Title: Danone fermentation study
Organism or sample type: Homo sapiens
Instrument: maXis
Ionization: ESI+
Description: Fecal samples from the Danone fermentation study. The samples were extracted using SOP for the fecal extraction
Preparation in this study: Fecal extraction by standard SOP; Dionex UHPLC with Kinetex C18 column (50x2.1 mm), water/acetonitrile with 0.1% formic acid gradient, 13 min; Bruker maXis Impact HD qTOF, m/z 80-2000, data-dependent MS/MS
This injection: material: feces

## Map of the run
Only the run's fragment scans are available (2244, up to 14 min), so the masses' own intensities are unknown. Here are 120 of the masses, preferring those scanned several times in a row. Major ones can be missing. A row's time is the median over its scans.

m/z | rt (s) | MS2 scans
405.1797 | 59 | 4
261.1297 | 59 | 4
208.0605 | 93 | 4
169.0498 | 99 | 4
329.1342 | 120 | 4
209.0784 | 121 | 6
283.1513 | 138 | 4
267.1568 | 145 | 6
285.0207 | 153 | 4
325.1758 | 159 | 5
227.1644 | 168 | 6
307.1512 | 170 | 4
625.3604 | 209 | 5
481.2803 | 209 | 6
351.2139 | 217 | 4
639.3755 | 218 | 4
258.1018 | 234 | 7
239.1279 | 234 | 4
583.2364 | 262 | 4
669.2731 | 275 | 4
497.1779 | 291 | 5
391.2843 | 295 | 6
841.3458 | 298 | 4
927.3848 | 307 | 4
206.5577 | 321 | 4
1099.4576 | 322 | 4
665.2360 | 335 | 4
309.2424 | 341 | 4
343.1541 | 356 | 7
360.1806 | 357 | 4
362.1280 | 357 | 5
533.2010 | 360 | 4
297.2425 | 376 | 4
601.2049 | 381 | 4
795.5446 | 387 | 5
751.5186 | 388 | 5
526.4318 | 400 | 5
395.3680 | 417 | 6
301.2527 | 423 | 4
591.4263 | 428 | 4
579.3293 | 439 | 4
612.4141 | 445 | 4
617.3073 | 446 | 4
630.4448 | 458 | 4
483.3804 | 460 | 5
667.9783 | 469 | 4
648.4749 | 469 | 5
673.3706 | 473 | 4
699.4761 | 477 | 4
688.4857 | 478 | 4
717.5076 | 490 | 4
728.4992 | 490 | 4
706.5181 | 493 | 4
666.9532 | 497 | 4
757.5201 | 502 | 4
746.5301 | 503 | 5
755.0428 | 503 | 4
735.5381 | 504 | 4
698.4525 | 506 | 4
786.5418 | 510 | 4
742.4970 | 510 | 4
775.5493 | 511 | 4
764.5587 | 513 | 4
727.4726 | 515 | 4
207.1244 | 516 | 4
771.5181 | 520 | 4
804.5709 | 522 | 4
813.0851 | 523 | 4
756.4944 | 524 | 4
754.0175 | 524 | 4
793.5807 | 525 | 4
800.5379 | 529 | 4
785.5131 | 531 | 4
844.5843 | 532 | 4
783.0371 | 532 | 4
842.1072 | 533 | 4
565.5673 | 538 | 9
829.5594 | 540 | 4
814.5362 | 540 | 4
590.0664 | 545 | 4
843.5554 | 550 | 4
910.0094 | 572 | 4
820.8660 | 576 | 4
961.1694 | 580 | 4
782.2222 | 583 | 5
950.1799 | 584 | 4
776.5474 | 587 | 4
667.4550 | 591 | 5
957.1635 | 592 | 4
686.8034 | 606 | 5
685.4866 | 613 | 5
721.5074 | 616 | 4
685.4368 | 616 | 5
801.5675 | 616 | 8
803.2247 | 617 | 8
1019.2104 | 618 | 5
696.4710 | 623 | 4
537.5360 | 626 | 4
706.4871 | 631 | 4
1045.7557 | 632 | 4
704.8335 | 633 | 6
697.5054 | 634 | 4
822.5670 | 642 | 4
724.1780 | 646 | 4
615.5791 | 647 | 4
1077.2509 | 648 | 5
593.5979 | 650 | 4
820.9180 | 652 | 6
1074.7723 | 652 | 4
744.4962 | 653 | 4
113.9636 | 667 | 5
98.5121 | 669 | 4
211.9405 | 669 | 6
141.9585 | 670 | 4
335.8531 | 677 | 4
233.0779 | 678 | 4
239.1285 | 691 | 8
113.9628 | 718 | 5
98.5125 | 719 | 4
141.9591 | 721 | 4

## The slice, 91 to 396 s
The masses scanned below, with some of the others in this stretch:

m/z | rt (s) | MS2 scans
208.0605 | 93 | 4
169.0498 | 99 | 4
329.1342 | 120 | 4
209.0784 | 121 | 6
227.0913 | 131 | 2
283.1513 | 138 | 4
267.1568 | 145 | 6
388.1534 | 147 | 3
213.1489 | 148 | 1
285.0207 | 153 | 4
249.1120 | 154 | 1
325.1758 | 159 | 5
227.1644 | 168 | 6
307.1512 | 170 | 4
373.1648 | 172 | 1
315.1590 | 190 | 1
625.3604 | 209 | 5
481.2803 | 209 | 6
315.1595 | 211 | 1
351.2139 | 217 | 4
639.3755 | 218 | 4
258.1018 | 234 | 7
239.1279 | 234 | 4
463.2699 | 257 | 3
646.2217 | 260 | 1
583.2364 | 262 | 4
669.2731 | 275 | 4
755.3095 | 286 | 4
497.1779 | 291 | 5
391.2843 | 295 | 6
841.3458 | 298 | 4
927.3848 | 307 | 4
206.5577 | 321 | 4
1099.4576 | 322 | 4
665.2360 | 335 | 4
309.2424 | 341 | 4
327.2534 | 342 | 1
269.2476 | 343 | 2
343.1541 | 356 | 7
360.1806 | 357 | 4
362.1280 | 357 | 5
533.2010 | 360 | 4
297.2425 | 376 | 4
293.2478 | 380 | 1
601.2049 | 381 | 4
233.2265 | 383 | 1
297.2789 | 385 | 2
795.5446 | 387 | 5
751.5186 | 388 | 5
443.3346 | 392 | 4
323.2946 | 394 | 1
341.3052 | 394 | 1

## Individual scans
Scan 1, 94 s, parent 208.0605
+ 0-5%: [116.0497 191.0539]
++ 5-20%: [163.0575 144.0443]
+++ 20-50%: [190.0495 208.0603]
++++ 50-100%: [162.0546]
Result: Likely formula C10H9NO4 ([M+H]+, ion C10H10NO4+).
Chance of each structure for C10H9NO4 [M+H]+:
  2-(6-hydroxy-2-oxo-1,3-dihydroindol-3-yl)acetic acid, O=C(O)CC1C(=O)Nc2cc(O)ccc21: 0.08
  2-(7-hydroxy-2-oxo-1,3-dihydroindol-3-yl)acetic acid, O=C(O)CC1C(=O)Nc2c(O)cccc21: 0.07
  2-(5-hydroxy-2-oxo-1,3-dihydroindol-3-yl)acetic acid, O=C(O)CC1C(=O)Nc2ccc(O)cc21 (in silico): 0.05
  not listed: 0.80
Annotated peaks:
  m/z 208.0603 C10H10NO4+ precursor
  m/z 190.0495 C10H8NO3+ (loss of H2O)
  m/z 162.0546 C9H8NO2+ (loss of CH2O2)
  m/z 144.0443 C9H6NO+ (loss of CH2O2 + H2O)
  m/z 116.0497 C8H6N+ (loss of C2H4O4)

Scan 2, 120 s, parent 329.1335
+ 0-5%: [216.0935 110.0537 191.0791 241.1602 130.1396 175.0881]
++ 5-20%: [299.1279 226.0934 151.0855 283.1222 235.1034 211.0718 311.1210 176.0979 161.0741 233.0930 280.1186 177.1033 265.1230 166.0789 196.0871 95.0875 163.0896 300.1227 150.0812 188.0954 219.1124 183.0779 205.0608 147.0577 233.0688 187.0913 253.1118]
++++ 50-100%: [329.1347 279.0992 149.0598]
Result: Composition C14H21N2O7+; not identified further. A better scan would help confirm this.

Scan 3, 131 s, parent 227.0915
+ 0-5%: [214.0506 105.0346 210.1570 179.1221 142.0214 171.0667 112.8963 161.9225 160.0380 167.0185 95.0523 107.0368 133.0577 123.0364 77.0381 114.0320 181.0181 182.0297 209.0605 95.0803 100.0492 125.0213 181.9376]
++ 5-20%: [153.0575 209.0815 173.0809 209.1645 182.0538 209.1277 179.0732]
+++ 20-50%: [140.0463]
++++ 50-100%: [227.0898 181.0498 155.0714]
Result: Likely formula C11H14O5 ([M+H]+, ion C11H15O5+).
Chance of each structure for C11H14O5 [M+H]+:
  COc1cc(C(=O)CCO)cc(OC)c1O: 0.32
  3-hydroxy-1-(2-hydroxy-4,5-dimethoxyphenyl)propan-1-one, COc1cc(O)c(C(=O)CCO)cc1OC: 0.15
  3-hydroxy-1-(3-hydroxy-4,5-dimethoxyphenyl)propan-1-one, COc1cc(C(=O)CCO)cc(O)c1OC: 0.06
  3-hydroxy-1-(2-hydroxy-4,6-dimethoxyphenyl)propan-1-one, COc1cc(O)c(C(=O)CCO)c(OC)c1: 0.03
  not listed: 0.44
Annotated peaks:
  m/z 227.0898 C11H15O5+ precursor
  m/z 209.0815 C11H13O4+ (loss of H2O)
  m/z 181.0498 C9H9O4+ (loss of C2H6O)
  m/z 173.0809 C8H13O4+ (loss of C3H2O)
  m/z 140.0463 C7H8O3+•

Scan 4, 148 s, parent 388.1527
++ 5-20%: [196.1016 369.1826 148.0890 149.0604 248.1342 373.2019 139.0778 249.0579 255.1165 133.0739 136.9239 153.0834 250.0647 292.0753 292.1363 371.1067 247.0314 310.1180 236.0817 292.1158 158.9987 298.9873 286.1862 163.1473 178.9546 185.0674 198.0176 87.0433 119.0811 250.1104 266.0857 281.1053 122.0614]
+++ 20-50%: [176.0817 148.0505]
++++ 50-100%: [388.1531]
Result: Ion formula probably C19H23ClN5O2+.
Chance of each structure for C19H22ClN5O2 [M+H]+:
  4'-hydroxytrazodone, O=c1n(CCCN2CCN(c3ccc(O)c(Cl)c3)CC2)nc2ccccn12: 0.15
  O=c1n(CCC[N+]2([O-])CCN(c3cccc(Cl)c3)CC2)nc2ccccn12: 0.06
  O=c1n(CCCN2CCN(c3ccc(Cl)c(O)c3)CC2)nc2ccccn12 (in silico): 0.03
  O=c1n(CCCN2CCN(c3ccc(Cl)cc3O)CC2)nc2ccccn12 (in silico): 0.03
  not listed: 0.73
Annotated peaks:
  m/z 388.1531 C19H23ClN5O2+ precursor
  m/z 310.1180 C14H19ClN4O2+•
  m/z 292.0753 C18H13ClN2+•
  m/z 281.1053 C14H18ClN2O2+
  m/z 250.1104 C13H17ClN3+
  m/z 236.0817 C14H10N3O+
  m/z 198.0176 C6H5ClN5O+
  m/z 196.1016 C12H17Cl+•
  m/z 176.0817 C9H10N3O+
  m/z 163.1473 C12H19+
  m/z 149.0604 C9H9O2+
  m/z 148.0890 C7H15ClN+
  m/z 148.0505 C7H6N3O+
  m/z 119.0811 C4H11N2O2+
  m/z 87.0433 C4H7O2+

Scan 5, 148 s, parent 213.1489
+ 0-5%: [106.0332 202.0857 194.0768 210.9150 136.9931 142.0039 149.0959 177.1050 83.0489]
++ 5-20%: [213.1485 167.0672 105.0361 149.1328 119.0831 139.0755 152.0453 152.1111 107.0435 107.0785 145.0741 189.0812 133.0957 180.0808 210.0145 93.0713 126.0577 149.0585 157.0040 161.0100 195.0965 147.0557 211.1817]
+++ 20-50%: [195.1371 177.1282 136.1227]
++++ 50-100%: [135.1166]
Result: Composition C12H21O3+; not identified further.
Chance of each structure for C12H20O3 [M+H]+:
  Dihydrojasmonic Acid, CCCCCC1C(=O)CCC1CC(=O)O: 0.22
  cucurbic acid, CCC=CCC1C(O)CCC1CC(=O)O: 0.05
  not listed: 0.73
Annotated peaks:
  m/z 213.1485 C12H21O3+ precursor
  m/z 195.1371 C12H19O2+ (loss of H2O)
  m/z 149.1328 C11H17+ (loss of CH2O2 + H2O)
  m/z 149.0959 C10H13O+
  m/z 139.0755 C8H11O2+ (loss of C4H10O)
  m/z 135.1166 C10H15+ (loss of C2H6O3)
  m/z 83.0489 C5H7O+

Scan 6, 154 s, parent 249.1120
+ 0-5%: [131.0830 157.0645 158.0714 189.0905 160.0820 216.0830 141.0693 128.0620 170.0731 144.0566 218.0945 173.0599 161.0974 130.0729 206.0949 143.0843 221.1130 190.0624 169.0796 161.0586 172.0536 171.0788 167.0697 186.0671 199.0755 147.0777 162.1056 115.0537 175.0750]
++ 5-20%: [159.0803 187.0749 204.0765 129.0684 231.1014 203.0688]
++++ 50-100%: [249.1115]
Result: Composition C14H17O4+; not identified further.
Annotated peaks:
  m/z 249.1115 C14H17O4+ precursor
  m/z 231.1014 C14H15O3+ (loss of H2O)
  m/z 199.0755 C13H11O2+
  m/z 190.0624 C11H10O3+•
  m/z 189.0905 C12H13O2+ (loss of C2H4O2)
  m/z 187.0749 C12H11O2+ (loss of C2H6O2)
  m/z 186.0671 C12H10O2+•
  m/z 175.0750 C11H11O2+ (loss of C3H6O2)
  m/z 173.0599 C11H9O2+ (loss of C3H8O2)
  m/z 170.0731 C12H10O+•
  m/z 167.0697 C9H11O3+ (loss of C5H6O)
  m/z 161.0586 C10H9O2+ (loss of C4H8O2)
  m/z 159.0803 C11H11O+ (loss of C3H6O3)
  m/z 158.0714 C11H10O+•
  m/z 157.0645 C11H9O+ (loss of C3H8O3)
  m/z 144.0566 C10H8O+•
  m/z 141.0693 C11H9+
  m/z 128.0620 C10H8+•
  m/z 115.0537 C9H7+

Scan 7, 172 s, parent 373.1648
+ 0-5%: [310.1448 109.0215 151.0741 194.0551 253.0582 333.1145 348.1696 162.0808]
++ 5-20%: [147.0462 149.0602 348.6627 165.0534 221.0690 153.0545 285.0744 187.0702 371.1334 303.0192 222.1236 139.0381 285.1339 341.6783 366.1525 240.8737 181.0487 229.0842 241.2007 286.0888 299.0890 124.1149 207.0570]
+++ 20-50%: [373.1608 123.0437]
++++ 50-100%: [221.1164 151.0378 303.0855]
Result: Likely formula C21H24O6 ([M+H]+, ion C21H25O6+). A better scan would help confirm this.
Annotated peaks:
  m/z 373.1608 C21H25O6+ precursor
  m/z 303.0855 C16H15O6+ (loss of C5H10)
  m/z 285.1339 C14H21O6+ (loss of C7H4)
  m/z 285.0744 C16H13O5+ (loss of C5H12O)
  m/z 221.1164 C13H17O3+
  m/z 181.0487 C9H9O4+
  m/z 165.0534 C9H9O3+
  m/z 153.0545 C8H9O3+
  m/z 151.0378 C8H7O3+
  m/z 149.0602 C9H9O2+
  m/z 139.0381 C7H7O3+
  m/z 123.0437 C7H7O2+

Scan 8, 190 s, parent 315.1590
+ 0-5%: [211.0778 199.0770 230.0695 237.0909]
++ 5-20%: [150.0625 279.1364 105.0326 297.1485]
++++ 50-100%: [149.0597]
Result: Likely formula C19H22O4 ([M+H]+, ion C19H23O4+).
Annotated peaks:
  m/z 297.1485 C19H21O3+ (loss of H2O)
  m/z 279.1364 C19H19O2+ (loss of 2 H2O)
  m/z 149.0597 C9H9O2+
  m/z 105.0326 C7H5O+

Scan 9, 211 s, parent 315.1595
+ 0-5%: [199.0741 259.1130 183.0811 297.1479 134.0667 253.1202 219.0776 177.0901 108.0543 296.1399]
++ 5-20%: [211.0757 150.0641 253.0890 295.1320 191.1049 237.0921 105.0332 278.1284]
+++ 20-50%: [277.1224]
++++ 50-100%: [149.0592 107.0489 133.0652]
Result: Composition C19H23O4+; not identified further.
Annotated peaks:
  m/z 297.1479 C19H21O3+ (loss of H2O)
  m/z 211.0757 C14H11O2+
  m/z 199.0741 C13H11O2+
  m/z 183.0811 C13H11O+
  m/z 149.0592 C9H9O2+
  m/z 133.0652 C9H9O+
  m/z 107.0489 C7H7O+
  m/z 105.0332 C7H5O+

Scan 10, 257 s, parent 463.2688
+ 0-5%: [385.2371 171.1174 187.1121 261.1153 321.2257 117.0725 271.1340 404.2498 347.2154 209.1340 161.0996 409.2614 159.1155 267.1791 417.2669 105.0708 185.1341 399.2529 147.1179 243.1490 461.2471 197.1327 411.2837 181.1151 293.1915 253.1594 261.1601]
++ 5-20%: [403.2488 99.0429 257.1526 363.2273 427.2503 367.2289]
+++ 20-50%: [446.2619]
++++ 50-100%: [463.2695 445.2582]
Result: Composition C26H39O7+; not identified further.
Annotated peaks:
  m/z 463.2695 C26H39O7+ precursor
  m/z 445.2582 C26H37O6+ (loss of H2O)
  m/z 403.2488 C24H35O5+ (loss of C2H4O2)
  m/z 399.2529 C25H35O4+ (loss of CH2O2 + H2O)
  m/z 385.2371 C24H33O4+ (loss of C2H6O3)
  m/z 321.2257 C16H33O6+
  m/z 267.1791 C12H27O6+
  m/z 257.1526 C17H21O2+
  m/z 197.1327 C15H17+
  m/z 187.1121 C13H15O+
  m/z 171.1174 C13H15+

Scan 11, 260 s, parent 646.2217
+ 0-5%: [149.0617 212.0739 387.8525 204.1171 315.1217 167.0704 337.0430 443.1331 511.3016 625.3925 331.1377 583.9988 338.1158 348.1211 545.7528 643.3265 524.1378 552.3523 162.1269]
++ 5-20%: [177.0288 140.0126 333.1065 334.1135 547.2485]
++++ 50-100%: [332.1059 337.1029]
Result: Formula candidates: C34H36N3O8S+, score 0.12. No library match.

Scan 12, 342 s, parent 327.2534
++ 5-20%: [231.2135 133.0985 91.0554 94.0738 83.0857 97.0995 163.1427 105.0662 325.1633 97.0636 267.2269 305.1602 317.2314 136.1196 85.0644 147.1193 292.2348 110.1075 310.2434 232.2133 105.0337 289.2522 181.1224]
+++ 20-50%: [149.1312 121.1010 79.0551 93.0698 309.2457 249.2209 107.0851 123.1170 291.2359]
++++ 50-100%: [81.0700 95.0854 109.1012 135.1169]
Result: Likely formula C19H34O4 ([M+H]+, ion C19H35O4+).
Annotated peaks:
  m/z 249.2209 C17H29O+ (loss of C2H6O3)
  m/z 181.1224 C11H17O2+
  m/z 135.1169 C10H15+
  m/z 123.1170 C9H15+
  m/z 121.1010 C9H13+
  m/z 109.1012 C8H13+
  m/z 107.0851 C8H11+
  m/z 105.0337 C7H5O+
  m/z 95.0854 C7H11+
  m/z 93.0698 C7H9+
  m/z 85.0644 C5H9O+
  m/z 83.0857 C6H11+
  m/z 81.0700 C6H9+
  m/z 79.0551 C6H7+

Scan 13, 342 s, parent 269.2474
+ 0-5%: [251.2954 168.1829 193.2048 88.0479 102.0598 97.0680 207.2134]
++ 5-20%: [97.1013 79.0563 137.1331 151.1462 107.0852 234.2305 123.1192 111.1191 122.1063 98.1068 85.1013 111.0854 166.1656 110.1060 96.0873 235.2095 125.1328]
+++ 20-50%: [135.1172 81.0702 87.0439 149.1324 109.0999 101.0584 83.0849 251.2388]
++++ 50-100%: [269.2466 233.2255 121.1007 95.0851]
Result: Composition C17H33O2+; not identified further.
Annotated peaks:
  m/z 269.2466 C17H33O2+ precursor
  m/z 233.2255 C17H29+ (loss of 2 H2O)
  m/z 137.1331 C10H17+
  m/z 135.1172 C10H15+
  m/z 125.1328 C9H17+
  m/z 121.1007 C9H13+
  m/z 107.0852 C8H11+
  m/z 97.1013 C7H13+
  m/z 95.0851 C7H11+
  m/z 87.0439 C4H7O2+
  m/z 85.1013 C6H13+
  m/z 83.0849 C6H11+
  m/z 81.0702 C6H9+

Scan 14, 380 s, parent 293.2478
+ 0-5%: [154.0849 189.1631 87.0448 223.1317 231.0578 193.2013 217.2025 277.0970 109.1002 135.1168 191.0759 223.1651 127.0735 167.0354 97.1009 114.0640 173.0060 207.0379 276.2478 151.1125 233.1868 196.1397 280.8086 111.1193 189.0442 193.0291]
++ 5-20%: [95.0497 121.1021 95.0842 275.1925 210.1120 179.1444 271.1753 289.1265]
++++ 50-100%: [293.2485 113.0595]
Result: Ion formula probably C19H33O2+.
Chance of each structure for C19H32O2 [M+H]+:
  CC(C)=CCCCC(C)CC=CC(C)=CC(=O)OC(C)C: 0.07
  CC(C=CCC(C)CCC1CC1(C)C)=CC(=O)OC(C)C: 0.04
  CC(C=CCC(C)CCC(C)=C(C)C)=CC(=O)OC(C)C: 0.04
  not listed: 0.85
Annotated peaks:
  m/z 293.2485 C19H33O2+ precursor
  m/z 189.1631 C14H21+
  m/z 151.1125 C10H15O+
  m/z 135.1168 C10H15+
  m/z 113.0595 C6H9O2+
  m/z 109.1002 C8H13+
  m/z 97.1009 C7H13+
  m/z 95.0497 C6H7O+
  m/z 87.0448 C4H7O2+

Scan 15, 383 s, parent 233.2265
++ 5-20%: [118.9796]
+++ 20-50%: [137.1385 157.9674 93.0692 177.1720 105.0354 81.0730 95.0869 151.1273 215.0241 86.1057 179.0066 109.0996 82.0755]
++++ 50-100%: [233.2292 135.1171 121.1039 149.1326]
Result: Ion formula probably C17H29+.

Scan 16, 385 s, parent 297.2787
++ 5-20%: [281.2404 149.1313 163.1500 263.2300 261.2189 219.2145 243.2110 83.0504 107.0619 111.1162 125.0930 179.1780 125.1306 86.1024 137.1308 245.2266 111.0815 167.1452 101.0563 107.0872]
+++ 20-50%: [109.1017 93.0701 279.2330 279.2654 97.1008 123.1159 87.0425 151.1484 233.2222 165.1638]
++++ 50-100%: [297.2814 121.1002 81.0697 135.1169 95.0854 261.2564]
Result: Losses from the precursor: 2 H2O to 261.2564. Low-mass fragments fit 165.1638 C12H21+, 151.1484 C11H19+, 111.1162 C8H15+, 97.1008 C7H13+, 95.0854 C7H11+, 93.0701 C7H9+, 81.0697 C6H9+. Formula: undetermined. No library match.

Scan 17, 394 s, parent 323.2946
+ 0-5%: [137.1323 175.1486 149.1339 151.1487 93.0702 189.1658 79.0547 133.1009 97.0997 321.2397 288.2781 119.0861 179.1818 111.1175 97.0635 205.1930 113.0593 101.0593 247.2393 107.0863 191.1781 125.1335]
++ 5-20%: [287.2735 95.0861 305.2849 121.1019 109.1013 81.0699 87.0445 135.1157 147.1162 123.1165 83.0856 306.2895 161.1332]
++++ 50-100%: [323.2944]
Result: Composition C21H39O2+; not identified further.
Annotated peaks:
  m/z 323.2944 C21H39O2+ precursor
  m/z 287.2735 C21H35+ (loss of 2 H2O)
  m/z 175.1486 C13H19+
  m/z 161.1332 C12H17+
  m/z 151.1487 C11H19+
  m/z 147.1162 C11H15+
  m/z 137.1323 C10H17+
  m/z 135.1157 C10H15+
  m/z 133.1009 C10H13+
  m/z 123.1165 C9H15+
  m/z 121.1019 C9H13+
  m/z 119.0861 C9H11+
  m/z 113.0593 C6H9O2+
  m/z 111.1175 C8H15+
  m/z 109.1013 C8H13+
  m/z 107.0863 C8H11+
  m/z 101.0593 C5H9O2+
  m/z 95.0861 C7H11+
  m/z 93.0702 C7H9+
  m/z 87.0445 C4H7O2+
  m/z 83.0856 C6H11+
  m/z 81.0699 C6H9+
  m/z 79.0547 C6H7+

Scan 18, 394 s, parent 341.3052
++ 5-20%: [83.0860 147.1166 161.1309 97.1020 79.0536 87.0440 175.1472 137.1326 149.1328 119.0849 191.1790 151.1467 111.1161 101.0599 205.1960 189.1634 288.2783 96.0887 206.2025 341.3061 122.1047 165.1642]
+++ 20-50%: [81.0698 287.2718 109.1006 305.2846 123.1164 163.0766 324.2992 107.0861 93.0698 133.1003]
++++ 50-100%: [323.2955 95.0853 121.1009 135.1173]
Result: Likely formula C21H40O3 ([M+H]+, ion C21H41O3+).
Chance of each structure for C21H40O3 [M+H]+:
  henicosa-12,15-diene-1,2,4-triol, CCCCCC=CCC=CCCCCCCCC(O)CC(O)CO: 0.27
  henicosa-12,15-diene-1,2,3-triol, CCCCCC=CCC=CCCCCCCCCC(O)C(O)CO: 0.05
  not listed: 0.68
Annotated peaks:
  m/z 341.3061 C21H41O3+ precursor
  m/z 305.2846 C21H37O+ (loss of 2 H2O)
  m/z 287.2718 C21H35+ (loss of 3 H2O)
  m/z 175.1472 C13H19+
  m/z 165.1642 C12H21+
  m/z 149.1328 C11H17+
  m/z 147.1166 C11H15+
  m/z 137.1326 C10H17+
  m/z 135.1173 C10H15+
  m/z 133.1003 C10H13+
  m/z 123.1164 C9H15+
  m/z 121.1009 C9H13+
  m/z 119.0849 C9H11+
  m/z 111.1161 C8H15+
  m/z 109.1006 C8H13+
  m/z 107.0861 C8H11+
  m/z 101.0599 C5H9O2+
  m/z 97.1020 C7H13+
  m/z 95.0853 C7H11+
  m/z 93.0698 C7H9+
  m/z 87.0440 C4H7O2+
  m/z 83.0860 C6H11+
  m/z 81.0698 C6H9+
  m/z 79.0536 C6H7+

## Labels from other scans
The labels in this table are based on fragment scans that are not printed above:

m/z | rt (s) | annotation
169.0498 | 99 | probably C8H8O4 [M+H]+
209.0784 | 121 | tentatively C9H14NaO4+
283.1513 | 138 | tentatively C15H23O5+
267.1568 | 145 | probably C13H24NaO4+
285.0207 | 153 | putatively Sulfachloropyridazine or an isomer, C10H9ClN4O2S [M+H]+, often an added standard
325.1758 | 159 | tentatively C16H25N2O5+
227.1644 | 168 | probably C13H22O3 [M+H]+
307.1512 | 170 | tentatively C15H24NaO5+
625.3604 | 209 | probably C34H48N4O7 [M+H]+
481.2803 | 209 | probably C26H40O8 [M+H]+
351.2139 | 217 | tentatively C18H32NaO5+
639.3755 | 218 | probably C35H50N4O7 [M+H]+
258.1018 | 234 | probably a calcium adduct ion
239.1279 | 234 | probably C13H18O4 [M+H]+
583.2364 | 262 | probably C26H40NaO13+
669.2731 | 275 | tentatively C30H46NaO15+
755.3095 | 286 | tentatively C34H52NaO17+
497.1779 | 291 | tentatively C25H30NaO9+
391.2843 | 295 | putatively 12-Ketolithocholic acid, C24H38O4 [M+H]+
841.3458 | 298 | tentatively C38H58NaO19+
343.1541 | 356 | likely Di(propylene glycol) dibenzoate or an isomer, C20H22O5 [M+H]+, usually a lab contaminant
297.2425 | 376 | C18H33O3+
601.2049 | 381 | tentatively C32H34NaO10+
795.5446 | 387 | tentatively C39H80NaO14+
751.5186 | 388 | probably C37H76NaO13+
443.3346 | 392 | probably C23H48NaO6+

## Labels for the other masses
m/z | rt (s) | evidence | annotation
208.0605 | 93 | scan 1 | probably C10H9NO4 [M+H]+
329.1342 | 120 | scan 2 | probably C14H21N2O7+
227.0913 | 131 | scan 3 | probably C11H14O5 [M+H]+
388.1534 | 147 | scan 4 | tentatively C19H23ClN5O2+
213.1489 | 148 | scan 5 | C12H21O3+
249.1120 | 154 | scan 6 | C14H17O4+
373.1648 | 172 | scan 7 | probably C21H24O6 [M+H]+
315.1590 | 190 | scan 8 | probably C19H22O4 [M+H]+
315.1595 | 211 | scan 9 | C19H23O4+
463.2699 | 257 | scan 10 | C26H39O7+
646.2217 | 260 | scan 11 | no label
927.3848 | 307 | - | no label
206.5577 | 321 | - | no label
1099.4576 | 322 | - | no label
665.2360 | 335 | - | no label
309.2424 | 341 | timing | probably [M+H-H2O]+ of the molecule that gives 327.2534 (C19H34O4)
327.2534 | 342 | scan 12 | probably C19H34O4 [M+H]+
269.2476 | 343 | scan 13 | C17H33O2+
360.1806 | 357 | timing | probably [M+NH4]+ of the molecule that gives 343.1541 (likely Di(propylene glycol) dibenzoate or an isomer), usually a lab contaminant
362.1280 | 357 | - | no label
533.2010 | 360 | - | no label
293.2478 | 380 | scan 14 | tentatively C19H33O2+
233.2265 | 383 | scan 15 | tentatively C17H29+
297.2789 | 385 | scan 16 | no label
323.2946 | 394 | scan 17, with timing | probably [M+H-H2O]+ of the molecule that gives 341.3052 (C21H40O3)
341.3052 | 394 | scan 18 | probably C21H40O3 [M+H]+

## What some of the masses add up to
- At 342 s, 2 masses probably come from one molecule, C19H34O4: 327.2534 [M+H]+ and 309.2424 [M+H-H2O]+.
- At 356 s, 2 masses probably come from one molecule, likely Di(propylene glycol) dibenzoate or an isomer (C20H22O5), usually a lab contaminant: 343.1541 [M+H]+ and 360.1806 [M+NH4]+.
- At 394 s, 2 masses probably come from one molecule, C21H40O3: 341.3052 [M+H]+ and 323.2946 [M+H-H2O]+.